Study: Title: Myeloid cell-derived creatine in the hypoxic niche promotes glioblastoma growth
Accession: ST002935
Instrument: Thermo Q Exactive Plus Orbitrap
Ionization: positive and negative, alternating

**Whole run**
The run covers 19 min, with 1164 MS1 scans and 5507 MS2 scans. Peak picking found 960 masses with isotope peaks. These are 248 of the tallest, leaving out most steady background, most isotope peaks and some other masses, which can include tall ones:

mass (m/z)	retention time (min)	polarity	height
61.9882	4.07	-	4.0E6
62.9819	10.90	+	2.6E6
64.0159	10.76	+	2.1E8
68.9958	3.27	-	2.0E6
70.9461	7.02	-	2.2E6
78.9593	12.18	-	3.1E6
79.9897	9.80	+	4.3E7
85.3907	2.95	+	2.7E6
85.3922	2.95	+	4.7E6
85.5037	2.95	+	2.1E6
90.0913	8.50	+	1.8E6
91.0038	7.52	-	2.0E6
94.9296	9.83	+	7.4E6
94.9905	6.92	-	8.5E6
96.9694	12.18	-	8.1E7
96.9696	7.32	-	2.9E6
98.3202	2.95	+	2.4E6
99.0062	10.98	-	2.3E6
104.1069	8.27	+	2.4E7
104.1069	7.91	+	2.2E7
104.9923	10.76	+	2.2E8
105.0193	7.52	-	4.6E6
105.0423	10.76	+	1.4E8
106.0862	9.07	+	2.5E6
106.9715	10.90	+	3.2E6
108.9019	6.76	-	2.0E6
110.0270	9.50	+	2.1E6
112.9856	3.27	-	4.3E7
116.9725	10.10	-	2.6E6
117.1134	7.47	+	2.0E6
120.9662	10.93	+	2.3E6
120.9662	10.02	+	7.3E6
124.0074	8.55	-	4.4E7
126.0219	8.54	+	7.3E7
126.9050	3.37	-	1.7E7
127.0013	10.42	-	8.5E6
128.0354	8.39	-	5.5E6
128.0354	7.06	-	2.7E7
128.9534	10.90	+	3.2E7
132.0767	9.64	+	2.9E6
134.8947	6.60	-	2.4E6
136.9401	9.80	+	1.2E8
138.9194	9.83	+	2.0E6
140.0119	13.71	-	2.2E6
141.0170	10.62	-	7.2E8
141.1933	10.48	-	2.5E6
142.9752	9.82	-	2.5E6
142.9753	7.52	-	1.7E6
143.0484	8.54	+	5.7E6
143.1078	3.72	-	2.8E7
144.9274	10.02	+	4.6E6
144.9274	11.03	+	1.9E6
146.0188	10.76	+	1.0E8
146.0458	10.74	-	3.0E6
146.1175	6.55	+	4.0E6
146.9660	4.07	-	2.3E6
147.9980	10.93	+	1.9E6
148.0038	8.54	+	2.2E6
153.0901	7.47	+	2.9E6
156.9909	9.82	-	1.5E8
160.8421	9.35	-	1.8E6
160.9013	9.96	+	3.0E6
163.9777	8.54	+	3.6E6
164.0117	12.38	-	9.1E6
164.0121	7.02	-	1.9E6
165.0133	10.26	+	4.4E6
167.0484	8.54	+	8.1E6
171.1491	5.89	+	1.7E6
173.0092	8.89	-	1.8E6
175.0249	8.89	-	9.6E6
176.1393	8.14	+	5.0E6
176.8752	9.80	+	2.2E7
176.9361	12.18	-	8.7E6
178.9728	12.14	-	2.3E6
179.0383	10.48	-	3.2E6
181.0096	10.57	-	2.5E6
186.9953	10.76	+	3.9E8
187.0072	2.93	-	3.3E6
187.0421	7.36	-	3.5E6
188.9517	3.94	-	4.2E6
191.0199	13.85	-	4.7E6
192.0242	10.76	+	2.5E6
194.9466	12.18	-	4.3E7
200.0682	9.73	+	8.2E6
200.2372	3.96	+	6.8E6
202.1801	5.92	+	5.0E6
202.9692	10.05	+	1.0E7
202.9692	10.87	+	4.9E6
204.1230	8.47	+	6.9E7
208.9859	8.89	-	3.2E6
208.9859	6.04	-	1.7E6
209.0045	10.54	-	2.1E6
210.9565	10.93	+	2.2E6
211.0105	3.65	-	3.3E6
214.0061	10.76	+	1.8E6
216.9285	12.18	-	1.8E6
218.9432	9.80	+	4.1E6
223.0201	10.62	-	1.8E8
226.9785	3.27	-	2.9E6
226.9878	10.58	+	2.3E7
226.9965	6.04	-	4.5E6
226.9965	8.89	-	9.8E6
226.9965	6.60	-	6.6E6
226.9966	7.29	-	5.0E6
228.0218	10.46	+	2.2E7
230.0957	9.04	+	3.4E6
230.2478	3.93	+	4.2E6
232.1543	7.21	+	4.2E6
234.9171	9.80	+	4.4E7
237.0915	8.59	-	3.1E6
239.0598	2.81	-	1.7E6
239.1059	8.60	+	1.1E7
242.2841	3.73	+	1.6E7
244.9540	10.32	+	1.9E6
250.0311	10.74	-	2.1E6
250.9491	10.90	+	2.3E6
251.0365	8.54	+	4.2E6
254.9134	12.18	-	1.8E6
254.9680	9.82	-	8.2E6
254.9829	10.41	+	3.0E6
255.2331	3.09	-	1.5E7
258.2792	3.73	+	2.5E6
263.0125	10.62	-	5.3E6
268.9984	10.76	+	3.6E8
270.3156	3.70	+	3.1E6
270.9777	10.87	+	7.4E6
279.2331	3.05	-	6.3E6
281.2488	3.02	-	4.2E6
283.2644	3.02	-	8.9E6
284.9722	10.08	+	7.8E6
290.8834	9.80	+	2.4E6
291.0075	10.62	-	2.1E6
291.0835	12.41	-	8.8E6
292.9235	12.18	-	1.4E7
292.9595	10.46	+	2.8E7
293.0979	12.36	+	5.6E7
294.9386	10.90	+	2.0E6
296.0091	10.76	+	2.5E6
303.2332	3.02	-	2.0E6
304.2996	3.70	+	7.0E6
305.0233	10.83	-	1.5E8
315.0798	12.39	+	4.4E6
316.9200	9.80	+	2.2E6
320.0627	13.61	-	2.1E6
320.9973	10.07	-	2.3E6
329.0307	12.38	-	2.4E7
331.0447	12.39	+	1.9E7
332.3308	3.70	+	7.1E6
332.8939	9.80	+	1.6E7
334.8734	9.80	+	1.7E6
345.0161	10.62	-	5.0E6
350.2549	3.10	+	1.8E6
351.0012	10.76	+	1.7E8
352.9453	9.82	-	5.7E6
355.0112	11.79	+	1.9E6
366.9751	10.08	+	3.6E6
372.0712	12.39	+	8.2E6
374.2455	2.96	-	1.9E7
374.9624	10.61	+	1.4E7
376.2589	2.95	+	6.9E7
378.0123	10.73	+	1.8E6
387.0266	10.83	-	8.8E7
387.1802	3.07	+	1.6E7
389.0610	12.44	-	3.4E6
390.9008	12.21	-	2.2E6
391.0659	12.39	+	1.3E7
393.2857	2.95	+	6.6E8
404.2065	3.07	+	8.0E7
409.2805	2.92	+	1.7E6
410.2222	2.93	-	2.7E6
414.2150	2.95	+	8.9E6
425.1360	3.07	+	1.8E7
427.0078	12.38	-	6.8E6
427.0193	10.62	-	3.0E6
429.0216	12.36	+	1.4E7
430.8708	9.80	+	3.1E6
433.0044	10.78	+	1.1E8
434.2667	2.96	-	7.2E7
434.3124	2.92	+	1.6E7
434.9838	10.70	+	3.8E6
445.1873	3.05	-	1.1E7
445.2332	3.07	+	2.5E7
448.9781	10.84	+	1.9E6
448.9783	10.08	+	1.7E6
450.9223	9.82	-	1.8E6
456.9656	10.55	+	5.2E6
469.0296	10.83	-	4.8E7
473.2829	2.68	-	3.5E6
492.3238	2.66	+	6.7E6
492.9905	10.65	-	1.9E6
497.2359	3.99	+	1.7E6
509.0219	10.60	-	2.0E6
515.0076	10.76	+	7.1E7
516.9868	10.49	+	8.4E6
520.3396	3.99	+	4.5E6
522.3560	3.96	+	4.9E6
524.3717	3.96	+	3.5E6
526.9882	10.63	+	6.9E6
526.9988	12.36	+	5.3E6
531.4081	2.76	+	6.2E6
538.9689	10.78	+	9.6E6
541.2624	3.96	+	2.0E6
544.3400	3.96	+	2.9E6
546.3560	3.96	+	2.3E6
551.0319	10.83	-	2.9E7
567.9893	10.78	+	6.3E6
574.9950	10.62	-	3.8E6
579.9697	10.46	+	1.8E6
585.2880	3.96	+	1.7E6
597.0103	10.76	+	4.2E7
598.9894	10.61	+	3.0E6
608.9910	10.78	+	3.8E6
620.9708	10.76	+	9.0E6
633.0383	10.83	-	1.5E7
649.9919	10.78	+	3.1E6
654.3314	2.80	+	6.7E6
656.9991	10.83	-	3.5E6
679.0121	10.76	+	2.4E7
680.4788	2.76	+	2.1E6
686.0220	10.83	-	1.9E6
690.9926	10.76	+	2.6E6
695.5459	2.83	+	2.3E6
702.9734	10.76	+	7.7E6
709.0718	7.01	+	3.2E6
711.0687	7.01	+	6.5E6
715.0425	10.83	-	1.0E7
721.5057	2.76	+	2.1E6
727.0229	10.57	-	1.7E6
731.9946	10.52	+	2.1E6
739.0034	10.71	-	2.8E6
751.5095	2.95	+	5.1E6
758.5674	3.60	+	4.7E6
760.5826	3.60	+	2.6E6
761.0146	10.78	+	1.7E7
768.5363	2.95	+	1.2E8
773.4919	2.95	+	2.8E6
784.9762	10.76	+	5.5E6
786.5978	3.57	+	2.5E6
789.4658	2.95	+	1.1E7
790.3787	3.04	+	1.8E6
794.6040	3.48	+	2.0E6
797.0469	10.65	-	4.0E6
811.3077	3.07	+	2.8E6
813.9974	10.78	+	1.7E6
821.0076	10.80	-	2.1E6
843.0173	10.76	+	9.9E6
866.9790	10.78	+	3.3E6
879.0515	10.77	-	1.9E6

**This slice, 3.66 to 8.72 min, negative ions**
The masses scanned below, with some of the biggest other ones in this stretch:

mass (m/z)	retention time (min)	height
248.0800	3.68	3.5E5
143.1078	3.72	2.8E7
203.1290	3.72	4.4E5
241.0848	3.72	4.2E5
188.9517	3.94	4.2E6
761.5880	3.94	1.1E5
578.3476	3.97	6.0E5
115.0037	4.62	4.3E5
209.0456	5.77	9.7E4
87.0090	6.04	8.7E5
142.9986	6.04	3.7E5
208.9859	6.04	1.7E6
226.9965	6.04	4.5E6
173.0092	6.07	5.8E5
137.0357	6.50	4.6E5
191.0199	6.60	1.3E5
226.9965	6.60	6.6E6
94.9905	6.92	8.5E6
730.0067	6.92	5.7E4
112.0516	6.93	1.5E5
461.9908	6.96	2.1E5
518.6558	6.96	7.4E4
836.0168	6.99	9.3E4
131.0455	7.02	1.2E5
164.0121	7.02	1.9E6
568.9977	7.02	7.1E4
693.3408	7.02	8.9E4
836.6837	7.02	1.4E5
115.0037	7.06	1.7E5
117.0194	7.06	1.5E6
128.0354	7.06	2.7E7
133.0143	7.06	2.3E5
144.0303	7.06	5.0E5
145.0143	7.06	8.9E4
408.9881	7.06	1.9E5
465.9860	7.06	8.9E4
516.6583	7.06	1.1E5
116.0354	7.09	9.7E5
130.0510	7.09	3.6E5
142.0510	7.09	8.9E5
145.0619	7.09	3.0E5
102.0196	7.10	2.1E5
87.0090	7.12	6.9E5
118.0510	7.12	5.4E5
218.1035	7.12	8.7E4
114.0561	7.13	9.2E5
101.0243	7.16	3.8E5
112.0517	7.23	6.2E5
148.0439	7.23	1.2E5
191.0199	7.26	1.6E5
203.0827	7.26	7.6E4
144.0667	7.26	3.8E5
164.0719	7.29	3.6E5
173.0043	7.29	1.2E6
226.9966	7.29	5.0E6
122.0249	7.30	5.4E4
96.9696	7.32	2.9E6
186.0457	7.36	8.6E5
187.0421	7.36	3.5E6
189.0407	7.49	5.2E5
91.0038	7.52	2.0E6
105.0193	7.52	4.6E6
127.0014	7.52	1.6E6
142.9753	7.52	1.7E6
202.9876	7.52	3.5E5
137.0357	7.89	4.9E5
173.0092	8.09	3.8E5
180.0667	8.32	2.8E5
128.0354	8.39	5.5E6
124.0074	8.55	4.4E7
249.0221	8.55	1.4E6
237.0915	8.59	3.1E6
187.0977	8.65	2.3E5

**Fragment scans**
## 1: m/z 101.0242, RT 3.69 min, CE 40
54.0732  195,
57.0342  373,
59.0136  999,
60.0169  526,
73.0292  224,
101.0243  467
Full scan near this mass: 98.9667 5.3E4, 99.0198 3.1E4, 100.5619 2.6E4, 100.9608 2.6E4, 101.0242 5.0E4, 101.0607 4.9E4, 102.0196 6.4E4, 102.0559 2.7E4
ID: Ion C4H5O3-, likely [M-H]- of C4H6O3; structure open. Estimated probability 0.97.
Chance of each structure for C4H6O3 [M-H]-: 2-Oxobutyric acid, CCC(=O)C(=O)O 6% | 3-hydroxybut-2-enoic acid, CC(O)=CC(=O)O 6% | Methylmalonic acid semialdehyde, CC(C=O)C(=O)O 4% | other 84%
Peak assignments: 101.0243 precursor | 73.0292 C3H5O2- loss of CO | 59.0136 C2H3O2- loss of C2H2O | 57.0342 C3H5O- loss of CO2

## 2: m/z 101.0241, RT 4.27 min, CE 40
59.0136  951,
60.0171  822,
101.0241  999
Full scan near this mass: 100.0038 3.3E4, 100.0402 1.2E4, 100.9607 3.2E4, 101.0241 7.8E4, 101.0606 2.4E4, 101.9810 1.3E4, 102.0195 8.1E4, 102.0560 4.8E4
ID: Ion C4H5O3-, likely [M-H]- of C4H6O3; structure open. Estimated probability 0.96.
Chance of each structure for C4H6O3 [M-H]-: Acetic anhydride, CC(=O)OC(C)=O 15% | 3-hydroxybut-3-enoic Acid, C=C(O)CC(=O)O 9% | other 76%
Peak assignments: 101.0241 precursor | 59.0136 C2H3O2- loss of C2H2O

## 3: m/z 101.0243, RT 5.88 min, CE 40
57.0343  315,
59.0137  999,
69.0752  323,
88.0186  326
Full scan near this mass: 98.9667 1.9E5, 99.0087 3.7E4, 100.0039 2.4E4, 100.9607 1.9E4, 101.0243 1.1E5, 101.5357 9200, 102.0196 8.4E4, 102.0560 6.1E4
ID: Ion C4H5O3-, likely [M-H]- of C4H6O3; structure open. Estimated probability 0.89.
Chance of each structure for C4H6O3 [M-H]-: 3-hydroxybut-3-enoic Acid, C=C(O)CC(=O)O 14% | 3-hydroxybut-2-enoic acid, CC(O)=CC(=O)O 9% | 4-hydroxy-4-methyloxetan-2-one, CC1(O)CC(=O)O1 7% | Acetic anhydride, CC(=O)OC(C)=O 6% | other 64%
Peak assignments: 59.0137 C2H3O2- loss of C2H2O | 57.0343 C3H5O- loss of CO2

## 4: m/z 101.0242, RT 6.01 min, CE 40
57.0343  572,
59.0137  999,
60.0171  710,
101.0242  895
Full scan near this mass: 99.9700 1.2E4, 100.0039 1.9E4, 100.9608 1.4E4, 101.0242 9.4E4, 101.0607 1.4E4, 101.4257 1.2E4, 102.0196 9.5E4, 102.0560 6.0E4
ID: Ion C4H5O3-, likely [M-H]- of C4H6O3; structure open. Estimated probability 0.94.
Chance of each structure for C4H6O3 [M-H]-: 2-hydroxy-2-butenoic acid, CC=C(O)C(=O)O 4% | T-HCA, O=C(O)C=CCO 4% | 3-hydroxybut-2-enoic acid, CC(O)=CC(=O)O 3% | other 89%
Peak assignments: 101.0242 precursor | 59.0137 C2H3O2- loss of C2H2O | 57.0343 C3H5O- loss of CO2

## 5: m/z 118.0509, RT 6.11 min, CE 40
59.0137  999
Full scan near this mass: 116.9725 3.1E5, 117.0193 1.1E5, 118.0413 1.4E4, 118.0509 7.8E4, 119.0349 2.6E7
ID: Ion C4H8NO3-, likely [M-H]- of C4H9NO3; structure open. Estimated probability 0.95.
Chance of each structure for C4H9NO3 [M-H]-: threonine, CC(O)C(N)C(=O)O 44% | N-hydroxy-N-(2-hydroxyethyl)acetamide, CC(=O)N(O)CCO 9% | .gamma.-Amino-.beta.-hydroxybutyric acid, NCC(O)CC(=O)O 8% | N-ethoxy-N-hydroxyacetamide, CCON(O)C(C)=O 8% | N-hydroxy-N-(1-hydroxyethyl)acetamide, CC(=O)N(O)C(C)O 5% | other 26%
Peak assignments: 59.0137 C2H3O2- loss of C2H5NO

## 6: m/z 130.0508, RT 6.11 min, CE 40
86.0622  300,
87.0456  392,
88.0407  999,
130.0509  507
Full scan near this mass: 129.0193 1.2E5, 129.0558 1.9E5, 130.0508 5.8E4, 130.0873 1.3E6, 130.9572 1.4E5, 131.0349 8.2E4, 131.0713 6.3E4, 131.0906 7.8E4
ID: The ion is C5H8NO3-. Estimated probability 1.00. Likely class: Carboxylic acids and derivatives.
Peak assignments: 130.0509 precursor | 88.0407 C3H6NO2- loss of C2H2O | 87.0456 C4H7O2- loss of HNCO

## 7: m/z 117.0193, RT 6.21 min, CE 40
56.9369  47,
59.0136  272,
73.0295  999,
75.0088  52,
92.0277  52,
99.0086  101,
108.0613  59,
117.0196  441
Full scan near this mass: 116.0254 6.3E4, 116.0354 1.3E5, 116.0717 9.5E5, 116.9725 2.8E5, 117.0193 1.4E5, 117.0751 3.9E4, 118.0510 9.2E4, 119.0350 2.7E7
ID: The ion is C4H5O4-. Estimated probability 1.00.
Peak assignments: 117.0196 precursor | 99.0086 C4H3O3- loss of H2O | 75.0088 C2H3O3- loss of C2H2O | 73.0295 C3H5O2- loss of CO2 | 59.0136 C2H3O2- loss of C2H2O2

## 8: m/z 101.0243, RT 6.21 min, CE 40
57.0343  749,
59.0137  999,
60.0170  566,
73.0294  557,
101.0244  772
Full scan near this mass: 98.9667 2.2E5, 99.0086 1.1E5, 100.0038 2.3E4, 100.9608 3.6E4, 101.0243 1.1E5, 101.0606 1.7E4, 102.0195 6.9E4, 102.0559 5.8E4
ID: Ion C4H5O3-, likely [M-H]- of C4H6O3; structure open. Estimated probability 0.98.
Chance of each structure for C4H6O3 [M-H]-: 2-Oxobutyric acid, CCC(=O)C(=O)O 6% | 3-hydroxybut-2-enoic acid, CC(O)=CC(=O)O 6% | Methylmalonic acid semialdehyde, CC(C=O)C(=O)O 4% | other 84%
Peak assignments: 101.0244 precursor | 73.0294 C3H5O2- loss of CO | 59.0137 C2H3O2- loss of C2H2O | 57.0343 C3H5O- loss of CO2

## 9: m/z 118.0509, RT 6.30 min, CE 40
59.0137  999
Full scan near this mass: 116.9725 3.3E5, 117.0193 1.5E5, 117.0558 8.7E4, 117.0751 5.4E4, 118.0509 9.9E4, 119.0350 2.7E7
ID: Ion C4H8NO3-, likely [M-H]- of C4H9NO3; structure open. Estimated probability 0.95.
Chance of each structure for C4H9NO3 [M-H]-: threonine, CC(O)C(N)C(=O)O 44% | N-hydroxy-N-(2-hydroxyethyl)acetamide, CC(=O)N(O)CCO 9% | .gamma.-Amino-.beta.-hydroxybutyric acid, NCC(O)CC(=O)O 8% | N-ethoxy-N-hydroxyacetamide, CCON(O)C(C)=O 8% | N-hydroxy-N-(1-hydroxyethyl)acetamide, CC(=O)N(O)C(C)O 5% | other 26%
Peak assignments: 59.0137 C2H3O2- loss of C2H5NO

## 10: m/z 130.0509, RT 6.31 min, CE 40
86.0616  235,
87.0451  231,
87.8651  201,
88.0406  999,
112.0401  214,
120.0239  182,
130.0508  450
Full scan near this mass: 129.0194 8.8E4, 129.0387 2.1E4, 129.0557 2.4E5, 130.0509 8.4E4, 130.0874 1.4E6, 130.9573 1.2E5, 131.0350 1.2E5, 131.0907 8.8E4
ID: The ion is C5H8NO3-. Estimated probability 1.00. Likely class: Carboxylic acids and derivatives.
Peak assignments: 130.0508 precursor | 112.0401 C5H6NO2- loss of H2O | 88.0406 C3H6NO2- loss of C2H2O | 87.0451 C4H7O2- loss of HNCO | 86.0616 C4H8NO- loss of CO2

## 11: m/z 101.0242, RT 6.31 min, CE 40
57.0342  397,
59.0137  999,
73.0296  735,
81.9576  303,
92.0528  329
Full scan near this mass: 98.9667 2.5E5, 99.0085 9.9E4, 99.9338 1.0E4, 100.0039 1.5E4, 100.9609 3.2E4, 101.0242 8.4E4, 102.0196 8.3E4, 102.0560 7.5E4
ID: Ion formula probably C4H5O3-. Estimated probability 0.88.
Peak assignments: 73.0296 C3H5O2- loss of CO | 59.0137 C2H3O2- loss of C2H2O | 57.0342 C3H5O- loss of CO2

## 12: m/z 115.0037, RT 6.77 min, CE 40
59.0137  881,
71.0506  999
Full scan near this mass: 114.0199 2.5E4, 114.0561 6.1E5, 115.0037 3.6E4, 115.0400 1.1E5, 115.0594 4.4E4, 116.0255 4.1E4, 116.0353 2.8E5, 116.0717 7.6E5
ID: Ion formula probably C4H3O4-. The spectrum may be mixed.

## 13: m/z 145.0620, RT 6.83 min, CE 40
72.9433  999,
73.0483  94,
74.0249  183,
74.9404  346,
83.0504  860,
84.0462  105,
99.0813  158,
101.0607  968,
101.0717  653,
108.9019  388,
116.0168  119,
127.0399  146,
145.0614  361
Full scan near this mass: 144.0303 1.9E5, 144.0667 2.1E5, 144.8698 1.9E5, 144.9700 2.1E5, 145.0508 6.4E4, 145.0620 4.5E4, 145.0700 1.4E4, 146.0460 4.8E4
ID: The ion is C5H9N2O3-. This scan alone may not settle the call. The spectrum may be mixed.

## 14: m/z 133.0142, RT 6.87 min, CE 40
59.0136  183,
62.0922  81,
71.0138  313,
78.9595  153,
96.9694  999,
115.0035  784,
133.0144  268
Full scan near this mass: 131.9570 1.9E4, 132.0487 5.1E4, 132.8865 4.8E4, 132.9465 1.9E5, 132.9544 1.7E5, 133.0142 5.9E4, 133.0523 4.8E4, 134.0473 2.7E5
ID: The ion is C4H5O5-. Estimated probability 1.00. The spectrum may be mixed.
Peak assignments: 133.0144 precursor | 115.0035 C4H3O4- loss of H2O | 71.0138 C3H3O2- loss of CH2O3 | 59.0136 C2H3O2- loss of C2H2O3

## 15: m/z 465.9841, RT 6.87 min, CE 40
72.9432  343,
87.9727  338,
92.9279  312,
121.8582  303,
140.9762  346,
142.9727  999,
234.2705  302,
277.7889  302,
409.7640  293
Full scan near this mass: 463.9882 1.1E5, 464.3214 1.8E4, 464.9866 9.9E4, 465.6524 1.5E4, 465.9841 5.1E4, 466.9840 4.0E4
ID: Reads as inorganic or metal-containing ion. Estimated probability 0.65.

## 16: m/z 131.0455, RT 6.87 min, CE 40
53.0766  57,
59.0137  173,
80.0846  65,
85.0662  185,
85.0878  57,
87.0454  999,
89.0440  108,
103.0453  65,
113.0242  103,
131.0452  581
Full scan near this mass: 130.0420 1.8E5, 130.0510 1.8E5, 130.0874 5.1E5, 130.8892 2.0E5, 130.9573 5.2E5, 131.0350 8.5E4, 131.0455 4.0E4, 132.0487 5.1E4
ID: Small ions: 87.0454 C4H7O2-, 59.0137 C2H3O2-. The spectrum may be mixed.

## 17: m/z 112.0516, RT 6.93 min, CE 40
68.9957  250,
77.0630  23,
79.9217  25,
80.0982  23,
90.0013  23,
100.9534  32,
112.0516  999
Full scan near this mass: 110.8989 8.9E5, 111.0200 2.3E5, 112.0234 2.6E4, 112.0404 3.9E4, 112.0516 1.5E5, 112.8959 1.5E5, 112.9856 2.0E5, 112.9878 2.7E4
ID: Ion formula probably C4H6N3O-.

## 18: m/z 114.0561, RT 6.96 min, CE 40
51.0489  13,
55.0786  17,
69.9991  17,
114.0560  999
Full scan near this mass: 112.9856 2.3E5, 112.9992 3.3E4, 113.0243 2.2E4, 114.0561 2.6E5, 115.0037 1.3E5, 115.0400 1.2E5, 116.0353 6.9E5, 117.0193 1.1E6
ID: The ion is C5H8NO2-.

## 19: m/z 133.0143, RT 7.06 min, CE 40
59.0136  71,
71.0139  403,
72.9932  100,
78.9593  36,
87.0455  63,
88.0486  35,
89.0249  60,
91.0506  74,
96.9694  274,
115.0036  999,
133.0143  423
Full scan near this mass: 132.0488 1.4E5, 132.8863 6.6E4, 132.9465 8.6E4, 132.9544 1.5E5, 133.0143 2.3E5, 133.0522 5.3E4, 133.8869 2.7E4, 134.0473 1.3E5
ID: The ion is C4H5O5-. Estimated probability 1.00.
Peak assignments: 133.0143 precursor | 115.0036 C4H3O4- loss of H2O | 89.0249 C3H5O3- loss of CO2 | 72.9932 C2HO3- loss of C2H4O2 | 71.0139 C3H3O2- loss of CH2O3 | 59.0136 C2H3O2- loss of C2H2O3

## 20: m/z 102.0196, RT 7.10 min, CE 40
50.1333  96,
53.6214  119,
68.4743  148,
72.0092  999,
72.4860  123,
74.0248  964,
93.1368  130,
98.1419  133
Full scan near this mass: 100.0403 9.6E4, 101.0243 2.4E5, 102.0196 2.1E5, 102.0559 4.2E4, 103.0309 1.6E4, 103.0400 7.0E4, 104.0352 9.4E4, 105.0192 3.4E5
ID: Ion C3H4NO3-, likely [M-H]- of C3H5NO3; structure open. Estimated probability 0.92.
Chance of each structure for C3H5NO3 [M-H]-: N-formylglycine, O=CNCC(=O)O 7% | O=C1CON(O)C1 3% | other 90%
Peak assignments: 74.0248 C2H4NO2- loss of CO | 72.0092 C2H2NO2- loss of CH2O

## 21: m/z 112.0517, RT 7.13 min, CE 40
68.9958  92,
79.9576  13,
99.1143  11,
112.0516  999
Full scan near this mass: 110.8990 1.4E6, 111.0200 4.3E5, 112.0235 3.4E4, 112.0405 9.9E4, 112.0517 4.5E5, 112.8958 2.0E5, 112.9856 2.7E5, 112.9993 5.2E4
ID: Ion formula probably C4H6N3O-.

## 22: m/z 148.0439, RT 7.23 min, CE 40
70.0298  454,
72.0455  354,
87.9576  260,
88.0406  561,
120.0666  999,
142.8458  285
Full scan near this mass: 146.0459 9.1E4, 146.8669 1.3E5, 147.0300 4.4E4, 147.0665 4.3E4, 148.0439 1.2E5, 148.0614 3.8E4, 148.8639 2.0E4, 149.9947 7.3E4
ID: The ion is C5H10NO2S-. Some main peaks are unassigned, so the spectrum may be mixed.

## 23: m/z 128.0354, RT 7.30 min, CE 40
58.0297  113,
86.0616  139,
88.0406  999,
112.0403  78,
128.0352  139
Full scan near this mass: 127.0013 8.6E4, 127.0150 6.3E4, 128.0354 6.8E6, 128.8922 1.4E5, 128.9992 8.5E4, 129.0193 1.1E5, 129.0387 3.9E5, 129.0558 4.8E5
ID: Ion formula probably C5H6NO3-. Estimated probability 0.51.
Peak assignments: 128.0352 precursor | 58.0297 C2H4NO- loss of C3H2O2

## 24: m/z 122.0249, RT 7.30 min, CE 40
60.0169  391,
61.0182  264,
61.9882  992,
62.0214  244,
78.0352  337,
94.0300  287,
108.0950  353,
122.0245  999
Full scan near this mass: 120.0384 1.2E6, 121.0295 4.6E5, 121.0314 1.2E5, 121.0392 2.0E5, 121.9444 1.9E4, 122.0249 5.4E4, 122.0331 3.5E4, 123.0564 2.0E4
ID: Neutral losses: CO to 94.0300, CO2 to 78.0352. Small ions: 94.0300 C5H4NO-, 78.0352 C5H4N-.

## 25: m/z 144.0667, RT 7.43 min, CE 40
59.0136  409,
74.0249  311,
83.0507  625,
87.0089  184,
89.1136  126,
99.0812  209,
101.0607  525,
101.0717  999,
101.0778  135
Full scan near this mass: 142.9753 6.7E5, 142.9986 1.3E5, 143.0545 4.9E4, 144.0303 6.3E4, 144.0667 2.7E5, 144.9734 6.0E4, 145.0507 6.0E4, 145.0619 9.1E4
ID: Ion C6H10NO3-, likely [M-H]- of C6H11NO3; structure open. Estimated probability 0.90.
Peak assignments: 101.0607 C5H9O2- loss of HNCO | 87.0089 C3H3O3- loss of C3H7N | 83.0507 C5H7O- loss of CH3NO2 | 74.0249 C2H4NO2- loss of C4H6O | 59.0136 C2H3O2- loss of C4H7NO

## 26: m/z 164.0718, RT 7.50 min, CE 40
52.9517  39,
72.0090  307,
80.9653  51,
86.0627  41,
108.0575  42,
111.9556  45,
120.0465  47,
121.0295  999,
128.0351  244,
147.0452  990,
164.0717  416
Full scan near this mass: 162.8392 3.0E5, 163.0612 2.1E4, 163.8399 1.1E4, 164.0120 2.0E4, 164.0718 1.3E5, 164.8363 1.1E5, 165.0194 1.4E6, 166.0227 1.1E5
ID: Likely Phenylalanine, NC(Cc1ccccc1)C(=O)O or a close isomer (C9H11NO2, [M-H]-). Estimated probability 0.87.
Chance of each structure for C9H11NO2 [M-H]-: Phenylalanine, NC(Cc1ccccc1)C(=O)O 47% | other 53%
Peak assignments: 164.0717 precursor | 147.0452 C9H7O2- loss of NH3 | 121.0295 C7H5O2- loss of C2H5N | 72.0090 C2H2NO2- loss of C7H8

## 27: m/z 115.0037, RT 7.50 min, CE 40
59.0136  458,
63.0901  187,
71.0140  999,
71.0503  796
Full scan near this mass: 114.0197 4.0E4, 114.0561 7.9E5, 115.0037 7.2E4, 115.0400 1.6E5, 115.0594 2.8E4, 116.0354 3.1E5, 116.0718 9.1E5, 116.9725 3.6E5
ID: Tentatively Fumaric acid, O=C(O)C=CC(=O)O or a related isomer (C4H4O4, [M-H]-). Estimated probability 0.66. The spectrum may be mixed.
Chance of each structure for C4H4O4 [M-H]-: Fumaric acid, O=C(O)C=CC(=O)O 33% | other 67%
Peak assignments: 71.0140 C3H3O2- loss of CO2 | 59.0136 C2H3O2- loss of C2O2

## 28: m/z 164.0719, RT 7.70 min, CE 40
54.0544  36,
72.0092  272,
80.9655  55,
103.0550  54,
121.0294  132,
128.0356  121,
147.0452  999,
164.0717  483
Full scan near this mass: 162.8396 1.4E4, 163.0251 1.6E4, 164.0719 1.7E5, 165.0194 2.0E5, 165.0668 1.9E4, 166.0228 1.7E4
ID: Tentatively Phenylalanine, NC(Cc1ccccc1)C(=O)O (C9H11NO2, [M-H]-). Estimated probability 0.65. Likely class: Carboxylic acids and derivatives.
Chance of each structure for C9H11NO2 [M-H]-: Phenylalanine, NC(Cc1ccccc1)C(=O)O 65% | other 35%
Peak assignments: 164.0717 precursor | 147.0452 C9H7O2- loss of NH3 | 121.0294 C7H5O2- loss of C2H5N | 103.0550 C8H7- loss of CH3NO2 | 72.0092 C2H2NO2- loss of C7H8

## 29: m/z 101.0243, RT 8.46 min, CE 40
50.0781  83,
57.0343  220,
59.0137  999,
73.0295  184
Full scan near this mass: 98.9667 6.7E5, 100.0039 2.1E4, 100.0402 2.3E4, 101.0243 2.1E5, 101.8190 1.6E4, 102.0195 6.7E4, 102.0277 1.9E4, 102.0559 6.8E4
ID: Ion C4H5O3-, likely [M-H]- of C4H6O3; structure open. Estimated probability 0.98.
Chance of each structure for C4H6O3 [M-H]-: Acetic anhydride, CC(=O)OC(C)=O 20% | 3,4-dihydroxybut-3-en-2-one, CC(=O)C(O)=CO 17% | Methyl pyruvate, COC(=O)C(C)=O 4% | other 59%
Peak assignments: 73.0295 C3H5O2- loss of CO | 59.0137 C2H3O2- loss of C2H2O | 57.0343 C3H5O- loss of CO2

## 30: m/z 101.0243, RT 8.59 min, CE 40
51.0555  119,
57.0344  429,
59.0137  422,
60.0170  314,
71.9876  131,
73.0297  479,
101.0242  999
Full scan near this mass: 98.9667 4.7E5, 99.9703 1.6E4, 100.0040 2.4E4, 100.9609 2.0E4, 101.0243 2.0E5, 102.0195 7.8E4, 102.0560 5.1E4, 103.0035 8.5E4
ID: Ion C4H5O3-, likely [M-H]- of C4H6O3; structure open. Estimated probability 0.97.
Chance of each structure for C4H6O3 [M-H]-: 2-Oxobutyric acid, CCC(=O)C(=O)O 6% | 3-hydroxybut-2-enoic acid, CC(O)=CC(=O)O 6% | Methylmalonic acid semialdehyde, CC(C=O)C(=O)O 4% | other 84%
Peak assignments: 101.0242 precursor | 73.0297 C3H5O2- loss of CO | 59.0137 C2H3O2- loss of C2H2O | 57.0344 C3H5O- loss of CO2

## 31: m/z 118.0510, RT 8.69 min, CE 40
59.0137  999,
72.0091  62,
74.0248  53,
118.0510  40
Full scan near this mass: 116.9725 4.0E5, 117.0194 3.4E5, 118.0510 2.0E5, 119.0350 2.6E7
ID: Ion C4H8NO3-, likely [M-H]- of C4H9NO3; structure open. Estimated probability 0.95. Likely class: Carboxylic acids and derivatives.
Chance of each structure for C4H9NO3 [M-H]-: threonine, CC(O)C(N)C(=O)O 44% | N-hydroxy-N-(2-hydroxyethyl)acetamide, CC(=O)N(O)CCO 9% | .gamma.-Amino-.beta.-hydroxybutyric acid, NCC(O)CC(=O)O 8% | N-ethoxy-N-hydroxyacetamide, CCON(O)C(C)=O 8% | N-hydroxy-N-(1-hydroxyethyl)acetamide, CC(=O)N(O)C(C)O 5% | other 26%
Peak assignments: 118.0510 precursor | 74.0248 C2H4NO2- loss of C2H4O | 72.0091 C2H2NO2- loss of C2H6O | 59.0137 C2H3O2- loss of C2H5NO

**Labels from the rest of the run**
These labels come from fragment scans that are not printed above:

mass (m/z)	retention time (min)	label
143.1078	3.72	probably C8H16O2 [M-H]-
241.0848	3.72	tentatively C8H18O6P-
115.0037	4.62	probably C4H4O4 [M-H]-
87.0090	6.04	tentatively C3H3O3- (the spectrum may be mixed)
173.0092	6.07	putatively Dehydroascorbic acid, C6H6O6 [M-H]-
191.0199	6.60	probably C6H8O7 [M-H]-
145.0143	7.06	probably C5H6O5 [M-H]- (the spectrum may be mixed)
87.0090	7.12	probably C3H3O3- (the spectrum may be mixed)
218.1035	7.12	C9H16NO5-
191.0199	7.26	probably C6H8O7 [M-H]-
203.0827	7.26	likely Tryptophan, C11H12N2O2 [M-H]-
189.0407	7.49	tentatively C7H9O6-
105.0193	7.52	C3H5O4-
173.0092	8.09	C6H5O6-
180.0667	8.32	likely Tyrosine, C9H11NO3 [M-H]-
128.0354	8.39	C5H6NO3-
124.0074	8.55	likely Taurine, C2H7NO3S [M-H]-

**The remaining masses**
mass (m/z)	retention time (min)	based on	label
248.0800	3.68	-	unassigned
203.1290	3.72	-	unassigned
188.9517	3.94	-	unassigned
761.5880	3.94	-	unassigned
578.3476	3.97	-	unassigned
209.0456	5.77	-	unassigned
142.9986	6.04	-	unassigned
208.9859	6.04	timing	probably [M+Cl]- of the molecule that gives 173.0092 (putatively Dehydroascorbic acid)
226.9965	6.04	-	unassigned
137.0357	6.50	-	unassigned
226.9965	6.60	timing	probably [M+Cl]- of the molecule that gives 191.0199 (C6H8O7)
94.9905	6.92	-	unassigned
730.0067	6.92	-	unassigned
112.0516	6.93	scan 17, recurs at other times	tentatively C4H6N3O- (perhaps background, or a peak's tail)
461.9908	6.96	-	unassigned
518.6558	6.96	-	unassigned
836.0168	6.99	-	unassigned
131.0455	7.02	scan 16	unassigned
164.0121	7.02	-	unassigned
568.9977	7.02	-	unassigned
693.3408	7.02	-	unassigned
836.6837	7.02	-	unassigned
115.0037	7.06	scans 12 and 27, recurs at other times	tentatively Fumaric acid or an isomer, C4H4O4 [M-H]- (the spectrum may be mixed) (perhaps background, or a peak's tail)
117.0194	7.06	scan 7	C4H5O4-
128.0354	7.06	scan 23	tentatively C5H6NO3-
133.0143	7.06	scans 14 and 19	C4H5O5- (the spectrum may be mixed)
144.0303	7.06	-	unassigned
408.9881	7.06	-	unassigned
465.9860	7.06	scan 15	probably an inorganic or metal-containing ion
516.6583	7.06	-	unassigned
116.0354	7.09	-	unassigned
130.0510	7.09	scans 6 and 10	C5H8NO3-
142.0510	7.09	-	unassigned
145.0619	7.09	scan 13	probably C5H9N2O3- (the spectrum may be mixed)
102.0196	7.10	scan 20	probably C3H5NO3 [M-H]-
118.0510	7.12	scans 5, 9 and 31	probably C4H9NO3 [M-H]-
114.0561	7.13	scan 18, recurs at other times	probably C5H8NO2- (perhaps background, or a peak's tail)
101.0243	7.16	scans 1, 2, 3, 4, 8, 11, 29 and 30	probably C4H6O3 [M-H]-
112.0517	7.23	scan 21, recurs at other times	tentatively C4H6N3O- (perhaps background, or a peak's tail)
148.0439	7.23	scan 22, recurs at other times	probably C5H10NO2S- (the spectrum may be mixed) (perhaps background, or a peak's tail)
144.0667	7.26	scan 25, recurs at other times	probably C6H11NO3 [M-H]- (perhaps background, or a peak's tail)
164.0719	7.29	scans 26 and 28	likely Phenylalanine or an isomer, C9H11NO2 [M-H]-
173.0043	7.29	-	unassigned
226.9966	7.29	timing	probably [M+Cl]- of the molecule that gives 191.0199 (C6H8O7)
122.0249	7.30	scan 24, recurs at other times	unassigned (perhaps background, or a peak's tail)
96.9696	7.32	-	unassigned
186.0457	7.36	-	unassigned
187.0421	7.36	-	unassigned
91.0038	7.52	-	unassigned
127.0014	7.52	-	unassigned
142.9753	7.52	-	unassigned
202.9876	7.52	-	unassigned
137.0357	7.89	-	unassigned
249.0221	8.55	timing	probably [2M-H]- of the molecule that gives 124.0074 (likely Taurine)
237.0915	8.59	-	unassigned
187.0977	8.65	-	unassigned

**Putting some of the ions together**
- At 6.07 min, 2 masses probably come from one molecule, putatively Dehydroascorbic acid (C6H6O6): 173.0092 [M-H]- and 208.9859 [M+Cl]-.
- At 6.60 min, 2 masses probably come from one molecule, C6H8O7: 191.0199 [M-H]- and 226.9965 [M+Cl]-.
- At 7.26 min, 2 masses probably come from one molecule, C6H8O7: 191.0199 [M-H]- and 226.9966 [M+Cl]-.
- At 8.55 min, 2 masses probably come from one molecule, likely Taurine (C2H7NO3S): 124.0074 [M-H]- and 249.0221 [2M-H]-.